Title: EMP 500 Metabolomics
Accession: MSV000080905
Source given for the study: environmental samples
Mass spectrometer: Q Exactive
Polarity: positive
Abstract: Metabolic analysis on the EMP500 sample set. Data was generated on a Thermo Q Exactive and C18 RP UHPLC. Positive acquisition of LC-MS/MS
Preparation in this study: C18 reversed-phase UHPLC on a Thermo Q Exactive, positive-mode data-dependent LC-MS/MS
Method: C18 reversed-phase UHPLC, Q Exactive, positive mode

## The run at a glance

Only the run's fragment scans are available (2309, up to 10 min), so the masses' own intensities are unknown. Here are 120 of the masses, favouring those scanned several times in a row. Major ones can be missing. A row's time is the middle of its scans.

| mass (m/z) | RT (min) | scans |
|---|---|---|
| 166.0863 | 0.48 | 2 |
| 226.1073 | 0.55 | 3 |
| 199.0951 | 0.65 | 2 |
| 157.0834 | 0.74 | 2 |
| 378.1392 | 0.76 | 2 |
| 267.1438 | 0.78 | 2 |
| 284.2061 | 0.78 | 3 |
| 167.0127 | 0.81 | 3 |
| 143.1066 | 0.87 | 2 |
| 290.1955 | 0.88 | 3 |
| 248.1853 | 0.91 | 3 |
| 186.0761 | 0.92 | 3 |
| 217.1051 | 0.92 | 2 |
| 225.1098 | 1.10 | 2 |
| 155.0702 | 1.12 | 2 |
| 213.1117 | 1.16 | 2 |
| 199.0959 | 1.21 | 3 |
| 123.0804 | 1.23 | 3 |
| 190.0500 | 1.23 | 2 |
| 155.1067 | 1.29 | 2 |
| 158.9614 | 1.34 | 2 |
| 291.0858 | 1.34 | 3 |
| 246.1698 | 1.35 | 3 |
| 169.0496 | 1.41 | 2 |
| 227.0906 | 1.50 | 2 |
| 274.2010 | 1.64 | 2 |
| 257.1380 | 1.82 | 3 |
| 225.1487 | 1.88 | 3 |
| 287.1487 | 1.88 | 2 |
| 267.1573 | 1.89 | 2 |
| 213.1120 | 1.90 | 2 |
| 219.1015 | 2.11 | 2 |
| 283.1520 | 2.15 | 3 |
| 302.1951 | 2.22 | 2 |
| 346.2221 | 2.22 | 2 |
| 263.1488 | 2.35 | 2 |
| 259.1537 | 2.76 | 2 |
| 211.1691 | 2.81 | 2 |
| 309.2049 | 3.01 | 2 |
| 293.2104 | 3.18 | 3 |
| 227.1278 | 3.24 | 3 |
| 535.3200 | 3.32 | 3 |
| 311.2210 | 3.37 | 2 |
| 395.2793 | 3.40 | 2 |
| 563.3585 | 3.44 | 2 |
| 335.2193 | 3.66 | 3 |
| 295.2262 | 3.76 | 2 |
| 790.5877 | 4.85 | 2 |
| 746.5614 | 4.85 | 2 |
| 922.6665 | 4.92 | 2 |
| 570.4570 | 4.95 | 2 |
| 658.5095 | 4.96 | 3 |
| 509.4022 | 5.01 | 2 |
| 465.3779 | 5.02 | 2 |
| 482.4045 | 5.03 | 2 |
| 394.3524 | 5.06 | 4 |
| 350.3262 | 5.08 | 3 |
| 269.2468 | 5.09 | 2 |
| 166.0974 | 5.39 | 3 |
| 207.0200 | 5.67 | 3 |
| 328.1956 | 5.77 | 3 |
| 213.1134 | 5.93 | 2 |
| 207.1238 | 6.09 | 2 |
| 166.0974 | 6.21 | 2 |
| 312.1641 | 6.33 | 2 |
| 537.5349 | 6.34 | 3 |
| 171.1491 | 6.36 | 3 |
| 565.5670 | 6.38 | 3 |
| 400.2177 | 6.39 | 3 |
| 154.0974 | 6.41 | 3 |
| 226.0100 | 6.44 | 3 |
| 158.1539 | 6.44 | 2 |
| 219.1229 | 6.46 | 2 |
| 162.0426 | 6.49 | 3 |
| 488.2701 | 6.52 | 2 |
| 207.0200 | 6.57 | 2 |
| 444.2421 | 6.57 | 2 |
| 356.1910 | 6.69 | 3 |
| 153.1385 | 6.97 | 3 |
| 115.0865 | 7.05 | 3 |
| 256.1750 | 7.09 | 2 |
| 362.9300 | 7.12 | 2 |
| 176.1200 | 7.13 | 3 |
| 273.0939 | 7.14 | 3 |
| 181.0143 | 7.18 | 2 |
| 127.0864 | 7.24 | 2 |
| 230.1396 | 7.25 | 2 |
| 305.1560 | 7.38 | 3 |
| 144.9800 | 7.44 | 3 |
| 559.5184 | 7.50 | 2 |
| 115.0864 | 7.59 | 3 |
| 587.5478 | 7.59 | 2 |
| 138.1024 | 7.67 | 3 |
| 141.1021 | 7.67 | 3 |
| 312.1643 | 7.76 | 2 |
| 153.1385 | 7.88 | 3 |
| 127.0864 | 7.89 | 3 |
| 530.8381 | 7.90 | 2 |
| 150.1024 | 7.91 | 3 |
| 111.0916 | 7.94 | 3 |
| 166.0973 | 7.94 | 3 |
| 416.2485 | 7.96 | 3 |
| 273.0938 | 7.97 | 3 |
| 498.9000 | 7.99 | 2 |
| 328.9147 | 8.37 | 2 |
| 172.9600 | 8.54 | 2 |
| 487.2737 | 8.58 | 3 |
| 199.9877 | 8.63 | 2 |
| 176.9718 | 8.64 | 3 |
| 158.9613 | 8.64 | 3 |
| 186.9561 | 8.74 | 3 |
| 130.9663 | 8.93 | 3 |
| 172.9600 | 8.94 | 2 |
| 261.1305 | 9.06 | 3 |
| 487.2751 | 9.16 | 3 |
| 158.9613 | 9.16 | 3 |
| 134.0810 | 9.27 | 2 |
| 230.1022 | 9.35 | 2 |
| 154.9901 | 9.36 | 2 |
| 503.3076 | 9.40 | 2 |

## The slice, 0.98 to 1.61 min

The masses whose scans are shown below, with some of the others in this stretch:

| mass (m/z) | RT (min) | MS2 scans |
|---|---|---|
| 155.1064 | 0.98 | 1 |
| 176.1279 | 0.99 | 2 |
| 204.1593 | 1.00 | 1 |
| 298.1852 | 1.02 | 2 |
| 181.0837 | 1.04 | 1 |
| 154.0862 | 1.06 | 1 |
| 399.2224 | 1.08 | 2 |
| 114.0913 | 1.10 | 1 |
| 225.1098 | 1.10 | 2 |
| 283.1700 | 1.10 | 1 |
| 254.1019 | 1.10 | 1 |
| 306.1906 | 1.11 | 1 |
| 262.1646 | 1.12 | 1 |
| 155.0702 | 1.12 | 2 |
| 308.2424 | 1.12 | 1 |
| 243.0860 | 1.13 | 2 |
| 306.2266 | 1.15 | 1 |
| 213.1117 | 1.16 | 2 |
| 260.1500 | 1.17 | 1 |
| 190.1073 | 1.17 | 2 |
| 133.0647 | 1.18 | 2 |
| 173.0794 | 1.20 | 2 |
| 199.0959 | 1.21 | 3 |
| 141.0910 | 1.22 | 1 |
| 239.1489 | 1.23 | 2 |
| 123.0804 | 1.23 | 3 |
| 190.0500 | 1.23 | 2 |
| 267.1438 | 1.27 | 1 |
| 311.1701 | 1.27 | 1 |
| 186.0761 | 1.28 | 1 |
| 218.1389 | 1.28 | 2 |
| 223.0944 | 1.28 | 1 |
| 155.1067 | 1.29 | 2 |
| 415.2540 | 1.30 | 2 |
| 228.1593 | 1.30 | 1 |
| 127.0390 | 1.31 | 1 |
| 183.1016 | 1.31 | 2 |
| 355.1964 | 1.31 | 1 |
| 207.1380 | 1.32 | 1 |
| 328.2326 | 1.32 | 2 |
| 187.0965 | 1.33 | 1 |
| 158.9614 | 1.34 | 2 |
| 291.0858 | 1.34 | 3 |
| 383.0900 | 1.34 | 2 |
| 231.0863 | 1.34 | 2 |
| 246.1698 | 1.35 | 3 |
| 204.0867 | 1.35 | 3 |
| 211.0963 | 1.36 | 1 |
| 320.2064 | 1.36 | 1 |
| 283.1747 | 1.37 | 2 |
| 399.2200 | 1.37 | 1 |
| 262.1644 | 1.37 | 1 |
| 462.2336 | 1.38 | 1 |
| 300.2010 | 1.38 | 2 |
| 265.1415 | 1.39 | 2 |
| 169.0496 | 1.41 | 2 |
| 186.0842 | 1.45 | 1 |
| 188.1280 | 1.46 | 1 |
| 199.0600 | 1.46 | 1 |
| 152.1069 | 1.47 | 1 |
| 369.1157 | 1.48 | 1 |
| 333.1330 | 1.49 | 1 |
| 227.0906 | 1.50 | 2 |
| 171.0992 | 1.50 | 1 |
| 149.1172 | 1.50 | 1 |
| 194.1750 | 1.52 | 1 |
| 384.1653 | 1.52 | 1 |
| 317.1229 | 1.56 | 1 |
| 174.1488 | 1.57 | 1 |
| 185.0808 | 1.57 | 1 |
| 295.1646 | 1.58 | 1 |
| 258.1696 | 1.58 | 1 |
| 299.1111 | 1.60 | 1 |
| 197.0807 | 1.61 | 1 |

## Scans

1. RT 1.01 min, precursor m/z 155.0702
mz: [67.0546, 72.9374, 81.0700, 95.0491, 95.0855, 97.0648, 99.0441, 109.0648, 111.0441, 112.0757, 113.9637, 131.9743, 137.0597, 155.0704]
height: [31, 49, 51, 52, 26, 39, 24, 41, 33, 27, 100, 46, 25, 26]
Ion formula C8H11O3+; adduct and structure open. Possibly formed in the source.
Fragment ions: 67.0546: C5H7+ loss of C3H4O3; 81.0700: C6H9+ loss of C2H2O3; 95.0491: C6H7O+ loss of C2H4O2; 97.0648: C6H9O+ loss of C2H2O2; 99.0441: C5H7O2+ loss of C3H4O; 109.0648: C7H9O+ loss of CH2O2; 111.0441: C6H7O2+ loss of C2H4O; 137.0597: C8H9O2+ loss of H2O; 155.0704: precursor

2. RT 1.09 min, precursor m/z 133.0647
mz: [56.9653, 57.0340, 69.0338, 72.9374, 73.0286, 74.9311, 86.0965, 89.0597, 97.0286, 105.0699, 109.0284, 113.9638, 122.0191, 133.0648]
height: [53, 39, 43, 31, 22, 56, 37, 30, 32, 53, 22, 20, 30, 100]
Neutral losses: CO to 105.0699. By mass alone: 105.0699 C8H9+, 86.0965 C5H12N+, 69.0338 C4H5O+, 57.0340 C3H5O+. Possible markers: 86.0965 (leucine or isoleucine immonium). Formula: undetermined. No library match.

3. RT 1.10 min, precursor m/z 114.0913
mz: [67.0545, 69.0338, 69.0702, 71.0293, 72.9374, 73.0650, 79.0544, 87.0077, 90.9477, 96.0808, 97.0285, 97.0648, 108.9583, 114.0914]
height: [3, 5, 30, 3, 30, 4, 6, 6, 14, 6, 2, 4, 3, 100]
Ion formula C6H12NO+; adduct and structure open.
Fragment ions: 67.0545: C5H7+ loss of CH5NO; 69.0338: C4H5O+ loss of C2H7N; 69.0702: C5H9+ loss of CH3NO; 73.0650: C4H9O+ loss of C2H3N; 79.0544: C6H7+ loss of H2O + NH3; 96.0808: C6H10N+ loss of H2O; 97.0648: C6H9O+ loss of NH3; 114.0914: precursor

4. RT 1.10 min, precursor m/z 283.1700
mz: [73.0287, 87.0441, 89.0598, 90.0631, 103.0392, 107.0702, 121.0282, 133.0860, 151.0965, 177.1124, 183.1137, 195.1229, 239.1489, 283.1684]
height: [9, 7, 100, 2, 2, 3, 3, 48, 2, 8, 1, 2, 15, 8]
By mass alone: 133.0860 C6H13O3+, 89.0598 C4H9O2+, 87.0441 C4H7O2+, 73.0287 C3H5O2+. Possible markers: 133.0860 (polyethylene glycol unit), 89.0598 (polyethylene glycol unit). Formula: undetermined. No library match.

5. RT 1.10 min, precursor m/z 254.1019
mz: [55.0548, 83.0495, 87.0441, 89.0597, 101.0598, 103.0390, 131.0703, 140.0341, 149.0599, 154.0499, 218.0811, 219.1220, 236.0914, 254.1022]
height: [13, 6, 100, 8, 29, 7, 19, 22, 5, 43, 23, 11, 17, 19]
Ion formula C12H16NO5+; adduct and structure open.
Fragment ions: 55.0548: C4H7+; 83.0495: C5H7O+; 87.0441: C4H7O2+; 89.0597: C4H9O2+; 101.0598: C5H9O2+; 103.0390: C4H7O3+; 131.0703: C6H11O3+; 140.0341: C6H6NO3+; 149.0599: C9H9O2+; 154.0499: C7H8NO3+; 218.0811: C12H12NO3+ loss of 2 H2O; 236.0914: C12H14NO4+ loss of H2O; 254.1022: precursor

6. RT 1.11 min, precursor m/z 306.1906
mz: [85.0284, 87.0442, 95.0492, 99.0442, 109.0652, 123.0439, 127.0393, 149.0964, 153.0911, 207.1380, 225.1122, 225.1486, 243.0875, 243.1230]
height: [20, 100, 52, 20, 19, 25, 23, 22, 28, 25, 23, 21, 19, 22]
Best ion formula, uncertain: C14H28NO6+.
Fragment ions: 85.0284: C4H5O2+; 87.0442: C4H7O2+; 95.0492: C6H7O+; 99.0442: C5H7O2+; 109.0652: C7H9O+; 123.0439: C7H7O2+; 127.0393: C6H7O3+; 149.0964: C10H13O+; 153.0911: C9H13O2+; 207.1380: C13H19O2+; 225.1122: C12H17O4+; 225.1486: C13H21O3+; 243.1230: C12H19O5+

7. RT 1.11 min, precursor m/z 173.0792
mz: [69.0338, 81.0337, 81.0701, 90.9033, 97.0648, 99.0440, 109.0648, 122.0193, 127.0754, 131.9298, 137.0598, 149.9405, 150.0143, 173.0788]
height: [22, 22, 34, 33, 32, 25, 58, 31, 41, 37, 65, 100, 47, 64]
Best ion formula, uncertain: C6H14NaO4+. This scan alone may not settle the call. Some main peaks are unassigned, so the spectrum may be mixed.

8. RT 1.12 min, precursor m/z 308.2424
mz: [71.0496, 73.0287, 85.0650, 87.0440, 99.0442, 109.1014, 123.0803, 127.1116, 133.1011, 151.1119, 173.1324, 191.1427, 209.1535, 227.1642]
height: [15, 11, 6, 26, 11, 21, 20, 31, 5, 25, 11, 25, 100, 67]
C15H34NO5+; most likely C15H30O5 as [M+NH4]+. No structure assigned.
Fragment ions: 71.0496: C4H7O+; 73.0287: C3H5O2+; 85.0650: C5H9O+; 87.0440: C4H7O2+; 99.0442: C5H7O2+; 109.1014: C8H13+; 123.0803: C8H11O+; 127.1116: C8H15O+; 133.1011: C10H13+; 151.1119: C10H15O+; 191.1427: C13H19O+; 209.1535: C13H21O2+; 227.1642: C13H23O3+

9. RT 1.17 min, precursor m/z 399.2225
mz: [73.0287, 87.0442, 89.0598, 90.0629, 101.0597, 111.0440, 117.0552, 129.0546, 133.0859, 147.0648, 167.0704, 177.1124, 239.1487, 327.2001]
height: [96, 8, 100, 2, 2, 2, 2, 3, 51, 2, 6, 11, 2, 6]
C17H35O10+; most likely C17H34O10 as [M+H]+. No structure assigned.
Candidates for C17H34O10 [M+H]+, with the chance of each: O=COCCOCCOCCOCCOCCOCCOCCOCCO (in silico) 0.17; O=C(O)CCOCCOCCOCCOCCOCCOCCOCCO 0.15; something else 0.68
Fragment ions: 73.0287: C3H5O2+; 87.0442: C4H7O2+; 89.0598: C4H9O2+; 133.0859: C6H13O3+; 167.0704: C9H11O3+; 177.1124: C8H17O4+; 327.2001: C14H31O8+ loss of C3H4O2

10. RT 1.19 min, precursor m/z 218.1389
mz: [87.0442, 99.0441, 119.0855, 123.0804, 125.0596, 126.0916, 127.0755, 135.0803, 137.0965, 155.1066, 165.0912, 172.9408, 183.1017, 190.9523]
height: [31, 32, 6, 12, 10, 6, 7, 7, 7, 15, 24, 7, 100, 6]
Ion formula C10H20NO4+; adduct and structure open.
Fragment ions: 87.0442: C4H7O2+; 99.0441: C5H7O2+; 119.0855: C9H11+; 123.0804: C8H11O+; 125.0596: C7H9O2+; 127.0755: C7H11O2+ loss of C3H9NO2; 135.0803: C9H11O+; 137.0965: C9H13O+; 155.1066: C9H15O2+ loss of CH5NO2; 165.0912: C10H13O2+ loss of 2 H2O + NH3; 183.1017: C10H15O3+ loss of H2O + NH3

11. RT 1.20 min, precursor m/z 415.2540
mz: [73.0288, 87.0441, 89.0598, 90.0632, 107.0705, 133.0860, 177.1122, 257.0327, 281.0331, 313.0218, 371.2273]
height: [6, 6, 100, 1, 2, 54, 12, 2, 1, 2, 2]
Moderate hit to Nonaethylene glycol, OCCOCCOCCOCCOCCOCCOCCOCCOCCO; C18H38O10 as [M+H]+. The formula is firmer than the structure.
Fragment ions: 87.0441: C4H7O2+; 89.0598: C4H9O2+; 107.0705: C4H11O3+; 133.0860: C6H13O3+; 177.1122: C8H17O4+; 371.2273: C16H35O9+ loss of C2H4O

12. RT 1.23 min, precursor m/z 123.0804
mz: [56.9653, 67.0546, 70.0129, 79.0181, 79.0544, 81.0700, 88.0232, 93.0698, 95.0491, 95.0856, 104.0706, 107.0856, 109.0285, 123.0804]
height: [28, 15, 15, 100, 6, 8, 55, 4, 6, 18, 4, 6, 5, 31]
C8H11O+; most likely C8H10O as [M+H]+. No structure assigned.
Fragment ions: 67.0546: C5H7+ loss of C3H4O; 79.0181: C5H3O+ loss of C3H8; 79.0544: C6H7+ loss of C2H4O; 81.0700: C6H9+ loss of C2H2O; 93.0698: C7H9+ loss of CH2O; 95.0491: C6H7O+ loss of C2H4; 95.0856: C7H11+ loss of CO; 123.0804: precursor

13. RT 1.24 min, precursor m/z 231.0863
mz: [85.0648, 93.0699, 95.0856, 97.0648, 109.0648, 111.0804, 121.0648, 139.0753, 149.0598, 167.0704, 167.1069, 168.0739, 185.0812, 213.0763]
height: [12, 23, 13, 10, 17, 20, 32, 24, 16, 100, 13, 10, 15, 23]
C10H15O6+; most likely C10H14O6 as [M+H]+. No structure assigned.
Fragment ions: 85.0648: C5H9O+; 93.0699: C7H9+; 95.0856: C7H11+; 97.0648: C6H9O+; 109.0648: C7H9O+; 111.0804: C7H11O+; 121.0648: C8H9O+; 139.0753: C8H11O2+ loss of C2H4O4; 149.0598: C9H9O2+; 167.0704: C9H11O3+ loss of CH2O2 + H2O; 185.0812: C9H13O4+ loss of CH2O2; 213.0763: C10H13O5+ loss of H2O

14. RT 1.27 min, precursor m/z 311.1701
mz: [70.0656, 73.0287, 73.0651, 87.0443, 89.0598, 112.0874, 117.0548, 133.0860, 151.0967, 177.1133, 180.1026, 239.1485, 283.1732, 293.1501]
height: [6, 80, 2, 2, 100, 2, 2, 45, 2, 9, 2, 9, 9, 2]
C13H27O8+; most likely C13H26O8 as [M+H]+. No structure assigned.
Candidates for C13H26O8 [M+H]+, with the chance of each: O=COCCOCCOCCOCCOCCOCCO 0.58; O=C(O)CCOCCOCCOCCOCCOCCO 0.03; something else 0.39
Fragment ions: 73.0287: C3H5O2+; 89.0598: C4H9O2+; 133.0860: C6H13O3+; 239.1485: C10H23O6+ loss of C3H4O2

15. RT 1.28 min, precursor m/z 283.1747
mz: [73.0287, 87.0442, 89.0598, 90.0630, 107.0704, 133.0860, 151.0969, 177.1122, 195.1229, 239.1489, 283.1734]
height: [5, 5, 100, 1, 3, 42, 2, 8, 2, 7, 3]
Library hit: Hexaethylene glycol; C12H26O7; [M+H]+; OCCOCCOCCOCCOCCOCCO.
Fragment ions: 87.0442: C4H7O2+; 89.0598: C4H9O2+ (piece *CCOCCO); 133.0860: C6H13O3+ (piece *CCOCCOCCO); 151.0969: C6H15O4+ (piece *OCCOCCOCCO); 177.1122: C8H17O4+ (piece *CCOCCOCCOCCO); 195.1229: C8H19O5+ (piece *OCCOCCOCCOCCO); 239.1489: C10H23O6+ loss of C2H4O; 283.1734: precursor

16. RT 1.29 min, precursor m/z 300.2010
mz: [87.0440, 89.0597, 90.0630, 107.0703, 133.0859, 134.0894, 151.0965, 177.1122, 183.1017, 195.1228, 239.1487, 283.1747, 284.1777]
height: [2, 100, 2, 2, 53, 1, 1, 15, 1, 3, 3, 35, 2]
C12H26O7, seen as [M+NH4]+; assigned to Hexaethylene glycol, OCCOCCOCCOCCOCCOCCO. Class: Organooxygen compounds.
Candidates for C12H26O7 [M+NH4]+, with the chance of each: Hexaethylene glycol, OCCOCCOCCOCCOCCOCCO 0.95; something else 0.05
Fragment ions: 89.0597: C4H9O2+ (piece *CCOCCO); 133.0859: C6H13O3+ (piece *CCOCCOCCO); 283.1747: C12H27O7+ loss of NH3

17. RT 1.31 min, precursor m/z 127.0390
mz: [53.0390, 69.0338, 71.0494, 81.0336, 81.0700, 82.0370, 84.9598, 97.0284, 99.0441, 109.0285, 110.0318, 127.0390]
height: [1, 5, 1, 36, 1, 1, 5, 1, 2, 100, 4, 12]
Ion formula C6H7O3+; adduct and structure open.
Fragment ions: 69.0338: C4H5O+ loss of C2H2O2; 81.0336: C5H5O+ loss of CH2O2; 109.0285: C6H5O2+ loss of H2O; 127.0390: precursor

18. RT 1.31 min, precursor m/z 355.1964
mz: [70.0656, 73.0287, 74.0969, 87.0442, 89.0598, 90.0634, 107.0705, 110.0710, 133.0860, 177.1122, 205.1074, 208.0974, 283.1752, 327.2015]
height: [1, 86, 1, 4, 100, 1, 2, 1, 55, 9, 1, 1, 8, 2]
C15H31O9+; most likely C15H30O9 as [M+H]+. No structure assigned.
Candidates for C15H30O9 [M+H]+, with the chance of each: O=COCCOCCOCCOCCOCCOCCOCCO (in silico) 0.22; something else 0.78
Fragment ions: 73.0287: C3H5O2+; 89.0598: C4H9O2+; 133.0860: C6H13O3+; 177.1122: C8H17O4+; 283.1752: C12H27O7+ loss of C3H4O2

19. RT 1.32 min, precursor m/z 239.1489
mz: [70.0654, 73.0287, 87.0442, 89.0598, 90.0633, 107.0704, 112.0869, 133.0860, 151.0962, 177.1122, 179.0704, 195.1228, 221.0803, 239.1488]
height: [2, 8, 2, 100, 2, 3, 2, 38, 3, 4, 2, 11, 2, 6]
Ion formula C10H23O6+; adduct and structure open. Possibly formed in the source.
Fragment ions: 73.0287: C3H5O2+; 89.0598: C4H9O2+; 133.0860: C6H13O3+; 177.1122: C8H17O4+ loss of C2H6O2; 195.1228: C8H19O5+ loss of C2H4O; 239.1488: precursor

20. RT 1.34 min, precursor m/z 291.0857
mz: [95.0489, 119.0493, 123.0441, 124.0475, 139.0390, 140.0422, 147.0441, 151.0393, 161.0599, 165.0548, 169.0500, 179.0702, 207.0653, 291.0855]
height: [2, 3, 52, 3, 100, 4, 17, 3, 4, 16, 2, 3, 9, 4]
Level 2: epicatechin | C15H14O6 | [M+H]+ | Oc1cc(O)c2c(c1)OC(c1ccc(O)c(O)c1)C(O)C2 Ambiguous: 3`,4,4`,5,7-Pentahydroxyflavan (Oc1cc(O)c2c(c1)OC(c1ccc(O)c(O)c1)CC2O) fits too.
Fragment ions: 95.0489: C6H7O+; 119.0493: C8H7O+; 123.0441: C7H7O2+; 139.0390: C7H7O3+; 147.0441: C9H7O2+; 151.0393: C8H7O3+; 161.0599: C10H9O2+; 165.0548: C9H9O3+; 169.0500: C8H9O4+; 179.0702: C10H11O3+; 207.0653: C11H11O4+ loss of C4H4O2; 291.0855: precursor

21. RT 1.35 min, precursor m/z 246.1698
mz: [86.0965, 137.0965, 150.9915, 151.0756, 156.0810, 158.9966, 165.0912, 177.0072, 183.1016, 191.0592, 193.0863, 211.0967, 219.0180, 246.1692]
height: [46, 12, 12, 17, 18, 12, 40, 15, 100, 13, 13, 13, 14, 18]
Ion formula C12H24NO4+; adduct and structure open.
Fragment ions: 137.0965: C9H13O+; 151.0756: C9H11O2+; 165.0912: C10H13O2+; 183.1016: C10H15O3+; 246.1692: precursor

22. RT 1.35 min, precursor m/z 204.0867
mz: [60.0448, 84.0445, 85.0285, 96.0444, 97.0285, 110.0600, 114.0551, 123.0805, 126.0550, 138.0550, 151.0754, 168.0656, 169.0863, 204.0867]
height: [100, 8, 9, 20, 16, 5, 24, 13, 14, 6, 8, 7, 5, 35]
Ion formula C8H14NO5+; adduct and structure open.
Fragment ions: 60.0448: C2H6NO+; 84.0445: C4H6NO+; 85.0285: C4H5O2+; 96.0444: C5H6NO+; 97.0285: C5H5O2+; 110.0600: C6H8NO+ loss of C2H6O4; 114.0551: C5H8NO2+ loss of C3H6O3; 126.0550: C6H8NO2+ loss of C2H6O3; 138.0550: C7H8NO2+; 168.0656: C8H10NO3+ loss of 2 H2O; 204.0867: precursor

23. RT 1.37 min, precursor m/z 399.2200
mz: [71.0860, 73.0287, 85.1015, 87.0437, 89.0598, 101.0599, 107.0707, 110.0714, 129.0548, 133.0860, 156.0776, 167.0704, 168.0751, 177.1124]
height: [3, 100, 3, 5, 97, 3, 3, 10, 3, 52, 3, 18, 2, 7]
C17H35O10+; most likely C17H34O10 as [M+H]+. No structure assigned.
Candidates for C17H34O10 [M+H]+, with the chance of each: O=COCCOCCOCCOCCOCCOCCOCCOCCO (in silico) 0.17; O=C(O)CCOCCOCCOCCOCCOCCOCCOCCO 0.15; something else 0.68
Fragment ions: 73.0287: C3H5O2+; 87.0437: C4H7O2+; 89.0598: C4H9O2+; 133.0860: C6H13O3+; 167.0704: C9H11O3+; 177.1124: C8H17O4+

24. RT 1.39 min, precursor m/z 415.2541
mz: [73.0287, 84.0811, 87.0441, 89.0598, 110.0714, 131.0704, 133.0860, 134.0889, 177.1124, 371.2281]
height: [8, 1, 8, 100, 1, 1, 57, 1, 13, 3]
Tentative: Nonaethylene glycol (C18H38O10, [M+H]+), OCCOCCOCCOCCOCCOCCOCCOCCOCCO, or a close isomer.
Fragment ions: 87.0441: C4H7O2+; 89.0598: C4H9O2+; 131.0704: C6H11O3+; 133.0860: C6H13O3+; 177.1124: C8H17O4+; 371.2281: C16H35O9+ loss of C2H4O

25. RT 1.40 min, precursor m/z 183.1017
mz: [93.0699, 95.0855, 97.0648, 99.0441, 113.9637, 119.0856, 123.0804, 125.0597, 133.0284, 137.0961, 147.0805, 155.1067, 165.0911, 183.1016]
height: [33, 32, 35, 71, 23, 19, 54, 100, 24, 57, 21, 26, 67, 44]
Ion formula C10H15O3+; adduct and structure open.
Fragment ions: 93.0699: C7H9+ loss of C3H6O3; 95.0855: C7H11+ loss of C3H4O3; 97.0648: C6H9O+ loss of C4H6O2; 99.0441: C5H7O2+ loss of C5H8O; 119.0856: C9H11+ loss of CH2O2 + H2O; 123.0804: C8H11O+ loss of C2H4O2; 125.0597: C7H9O2+ loss of C3H6O; 137.0961: C9H13O+ loss of CH2O2; 147.0805: C10H11O+ loss of 2 H2O; 155.1067: C9H15O2+ loss of CO; 165.0911: C10H13O2+ loss of H2O; 183.1016: precursor

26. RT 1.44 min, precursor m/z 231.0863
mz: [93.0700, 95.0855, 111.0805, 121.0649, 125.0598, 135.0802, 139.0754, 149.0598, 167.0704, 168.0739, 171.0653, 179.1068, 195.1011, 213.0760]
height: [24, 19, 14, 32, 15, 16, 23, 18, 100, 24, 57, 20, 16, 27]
C10H15O6+; most likely C10H14O6 as [M+H]+. No structure assigned.
Fragment ions: 93.0700: C7H9+; 95.0855: C7H11+; 111.0805: C7H11O+; 121.0649: C8H9O+; 125.0598: C7H9O2+; 135.0802: C9H11O+ loss of CH4O5; 139.0754: C8H11O2+ loss of C2H4O4; 149.0598: C9H9O2+; 167.0704: C9H11O3+ loss of CH2O2 + H2O; 171.0653: C8H11O4+ loss of C2H4O2; 213.0760: C10H13O5+ loss of H2O

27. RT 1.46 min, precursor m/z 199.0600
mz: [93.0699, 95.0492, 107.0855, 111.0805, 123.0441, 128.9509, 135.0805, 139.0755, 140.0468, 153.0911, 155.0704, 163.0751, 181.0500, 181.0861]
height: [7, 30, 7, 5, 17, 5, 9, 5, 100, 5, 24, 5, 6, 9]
C9H11O5+; most likely C9H10O5 as [M+H]+. No structure assigned.
Fragment ions: 93.0699: C7H9+; 95.0492: C6H7O+; 111.0805: C7H11O+ loss of C2O4; 123.0441: C7H7O2+ loss of C2H4O3; 140.0468: C7H8O3+•; 155.0704: C8H11O3+ loss of CO2; 181.0500: C9H9O4+ loss of H2O

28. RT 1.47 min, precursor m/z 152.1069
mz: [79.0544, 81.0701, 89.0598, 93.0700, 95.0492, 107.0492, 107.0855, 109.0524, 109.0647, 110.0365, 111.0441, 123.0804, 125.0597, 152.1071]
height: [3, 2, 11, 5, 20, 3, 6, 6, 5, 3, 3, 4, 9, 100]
C9H14NO+; most likely C9H13NO as [M+H]+. No structure assigned.
Fragment ions: 79.0544: C6H7+ loss of C3H7NO; 81.0701: C6H9+ loss of C3H5NO; 93.0700: C7H9+ loss of C2H5NO; 95.0492: C6H7O+ loss of C3H7N; 107.0492: C7H7O+ loss of C2H7N; 107.0855: C8H11+ loss of CH3NO; 109.0524: C6H7NO+•; 109.0647: C7H9O+ loss of C2H5N; 123.0804: C8H11O+ loss of CH3N; 152.1071: precursor

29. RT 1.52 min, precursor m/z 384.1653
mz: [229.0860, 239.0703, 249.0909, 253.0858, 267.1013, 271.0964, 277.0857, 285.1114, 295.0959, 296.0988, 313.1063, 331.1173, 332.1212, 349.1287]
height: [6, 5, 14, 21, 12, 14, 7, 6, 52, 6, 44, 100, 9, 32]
C18H26NO8+; most likely C18H22O8 as [M+NH4]+. No structure assigned.
Candidates for C18H22O8 [M+NH4]+, with the chance of each: 3-[2,3,4-tris(2-carboxyethyl)phenyl]propanoic acid, O=C(O)CCc1ccc(CCC(=O)O)c(CCC(=O)O)c1CCC(=O)O 0.07; OCc1c(-c2c(CO)c(CO)c(CO)c(CO)c2CO)ccc(O)c1O 0.04; something else 0.89
Fragment ions: 239.0703: C15H11O3+; 249.0909: C17H13O2+; 253.0858: C16H13O3+; 267.1013: C17H15O3+; 271.0964: C16H15O4+; 285.1114: C17H17O4+; 295.0959: C18H15O4+; 313.1063: C18H17O5+; 331.1173: C18H19O6+ loss of 2 H2O + NH3; 349.1287: C18H21O7+ loss of H2O + NH3

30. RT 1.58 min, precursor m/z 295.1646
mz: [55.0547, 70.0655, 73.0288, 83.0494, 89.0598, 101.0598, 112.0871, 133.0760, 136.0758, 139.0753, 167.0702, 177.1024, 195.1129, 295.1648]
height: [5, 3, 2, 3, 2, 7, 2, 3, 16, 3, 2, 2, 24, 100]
Ion formula C15H23N2O4+; adduct and structure open.
Fragment ions: 55.0547: C4H7+; 70.0655: C4H8N+; 73.0288: C3H5O2+; 83.0494: C5H7O+; 101.0598: C5H9O2+; 133.0760: C8H9N2+; 136.0758: C8H10NO+; 139.0753: C8H11O2+; 167.0702: C9H11O3+; 177.1024: C10H13N2O+; 195.1129: C10H15N2O2+; 295.1648: precursor

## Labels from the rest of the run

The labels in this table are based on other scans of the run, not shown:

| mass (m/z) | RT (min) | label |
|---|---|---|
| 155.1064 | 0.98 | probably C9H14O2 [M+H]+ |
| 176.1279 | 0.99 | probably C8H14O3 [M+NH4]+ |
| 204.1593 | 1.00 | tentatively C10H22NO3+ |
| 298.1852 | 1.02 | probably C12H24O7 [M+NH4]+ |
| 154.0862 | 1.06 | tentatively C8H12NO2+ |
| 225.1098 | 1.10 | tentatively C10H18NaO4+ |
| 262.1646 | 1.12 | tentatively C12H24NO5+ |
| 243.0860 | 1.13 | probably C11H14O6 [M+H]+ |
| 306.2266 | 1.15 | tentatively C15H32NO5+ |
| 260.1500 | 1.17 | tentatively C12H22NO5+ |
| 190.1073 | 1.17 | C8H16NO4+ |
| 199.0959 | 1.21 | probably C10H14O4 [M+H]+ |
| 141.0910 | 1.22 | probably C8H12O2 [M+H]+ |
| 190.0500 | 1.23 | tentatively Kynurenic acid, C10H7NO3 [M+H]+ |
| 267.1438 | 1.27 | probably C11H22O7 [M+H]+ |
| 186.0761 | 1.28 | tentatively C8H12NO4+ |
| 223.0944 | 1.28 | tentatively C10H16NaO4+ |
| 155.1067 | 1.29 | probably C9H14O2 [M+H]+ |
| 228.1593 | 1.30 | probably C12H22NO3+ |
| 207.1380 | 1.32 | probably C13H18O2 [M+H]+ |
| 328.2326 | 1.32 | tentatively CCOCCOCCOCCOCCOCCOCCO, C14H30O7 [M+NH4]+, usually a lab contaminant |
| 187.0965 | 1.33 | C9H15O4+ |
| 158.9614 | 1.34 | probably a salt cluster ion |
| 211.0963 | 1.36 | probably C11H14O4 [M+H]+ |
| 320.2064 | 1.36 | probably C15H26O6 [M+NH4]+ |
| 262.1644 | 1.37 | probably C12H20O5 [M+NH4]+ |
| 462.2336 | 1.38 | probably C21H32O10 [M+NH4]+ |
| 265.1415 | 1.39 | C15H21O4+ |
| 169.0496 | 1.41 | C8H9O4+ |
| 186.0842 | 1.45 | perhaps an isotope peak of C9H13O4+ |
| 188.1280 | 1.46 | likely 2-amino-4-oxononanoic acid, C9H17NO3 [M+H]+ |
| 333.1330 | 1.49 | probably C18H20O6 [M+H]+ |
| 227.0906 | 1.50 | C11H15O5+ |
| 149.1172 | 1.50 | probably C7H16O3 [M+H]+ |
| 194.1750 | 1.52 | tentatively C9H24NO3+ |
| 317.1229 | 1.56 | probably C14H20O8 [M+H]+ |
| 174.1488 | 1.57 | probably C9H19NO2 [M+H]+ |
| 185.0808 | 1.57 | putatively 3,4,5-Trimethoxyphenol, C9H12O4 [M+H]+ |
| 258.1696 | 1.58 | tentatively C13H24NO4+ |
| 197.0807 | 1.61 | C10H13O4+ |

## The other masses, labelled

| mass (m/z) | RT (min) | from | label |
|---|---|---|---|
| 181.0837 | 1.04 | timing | probably [M+Na]+ of the molecule that gives 176.1279 (C8H14O3) |
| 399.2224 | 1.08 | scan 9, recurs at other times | probably C17H34O10 [M+H]+ (perhaps background, or a peak's tail) |
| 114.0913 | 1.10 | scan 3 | C6H12NO+ |
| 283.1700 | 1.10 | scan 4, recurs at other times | unknown (perhaps background, or a peak's tail) |
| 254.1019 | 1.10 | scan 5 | C12H16NO5+ |
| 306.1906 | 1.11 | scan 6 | tentatively C14H28NO6+ |
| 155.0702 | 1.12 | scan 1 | C8H11O3+ |
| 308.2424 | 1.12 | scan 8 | probably C15H30O5 [M+NH4]+ |
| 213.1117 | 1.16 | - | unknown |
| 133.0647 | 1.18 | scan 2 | unknown |
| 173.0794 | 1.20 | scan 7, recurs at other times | tentatively C6H14NaO4+ (the spectrum may be mixed) (perhaps background, or a peak's tail) |
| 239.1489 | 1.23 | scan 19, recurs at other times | C10H23O6+ (perhaps background, or a peak's tail) |
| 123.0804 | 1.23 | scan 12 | probably C8H10O [M+H]+ |
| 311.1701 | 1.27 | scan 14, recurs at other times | probably C13H26O8 [M+H]+ (perhaps background, or a peak's tail) |
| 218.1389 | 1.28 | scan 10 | C10H20NO4+ |
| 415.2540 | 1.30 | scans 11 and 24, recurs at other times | tentatively Nonaethylene glycol or an isomer, C18H38O10 [M+H]+, usually a lab contaminant (perhaps background, or a peak's tail) |
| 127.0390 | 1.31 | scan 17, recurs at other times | C6H7O3+ (perhaps background, or a peak's tail) |
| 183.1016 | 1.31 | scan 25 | C10H15O3+ |
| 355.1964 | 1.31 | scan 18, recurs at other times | probably C15H30O9 [M+H]+ (perhaps background, or a peak's tail) |
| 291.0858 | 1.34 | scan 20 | putatively epicatechin or an isomer, C15H14O6 [M+H]+ |
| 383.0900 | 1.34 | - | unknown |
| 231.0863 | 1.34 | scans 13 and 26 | probably C10H14O6 [M+H]+ |
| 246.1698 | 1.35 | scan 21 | C12H24NO4+ |
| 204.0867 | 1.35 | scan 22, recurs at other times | C8H14NO5+ (perhaps background, or a peak's tail) |
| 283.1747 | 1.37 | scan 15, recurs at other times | putatively Hexaethylene glycol, C12H26O7 [M+H]+, usually a lab contaminant (perhaps background, or a peak's tail) |
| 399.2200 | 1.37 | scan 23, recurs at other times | probably C17H34O10 [M+H]+ (perhaps background, or a peak's tail) |
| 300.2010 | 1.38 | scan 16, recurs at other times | Hexaethylene glycol, C12H26O7 [M+NH4]+, usually a lab contaminant (perhaps background, or a peak's tail) |
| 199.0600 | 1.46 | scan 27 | probably C9H10O5 [M+H]+ |
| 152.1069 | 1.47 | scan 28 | probably C9H13NO [M+H]+ |
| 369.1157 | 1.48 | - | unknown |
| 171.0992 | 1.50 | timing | probably [M+Na]+ of the molecule that gives 149.1172 (C7H16O3) |
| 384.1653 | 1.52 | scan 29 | probably C18H22O8 [M+NH4]+ |
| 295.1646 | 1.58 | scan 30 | C15H23N2O4+ |
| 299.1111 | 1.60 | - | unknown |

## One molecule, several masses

- At 0.99 min, 2 masses probably come from one molecule, C8H14O3: 176.1279 [M+NH4]+ and 181.0837 [M+Na]+.
- At 1.50 min, 2 masses probably come from one molecule, C7H16O3: 149.1172 [M+H]+ and 171.0992 [M+Na]+.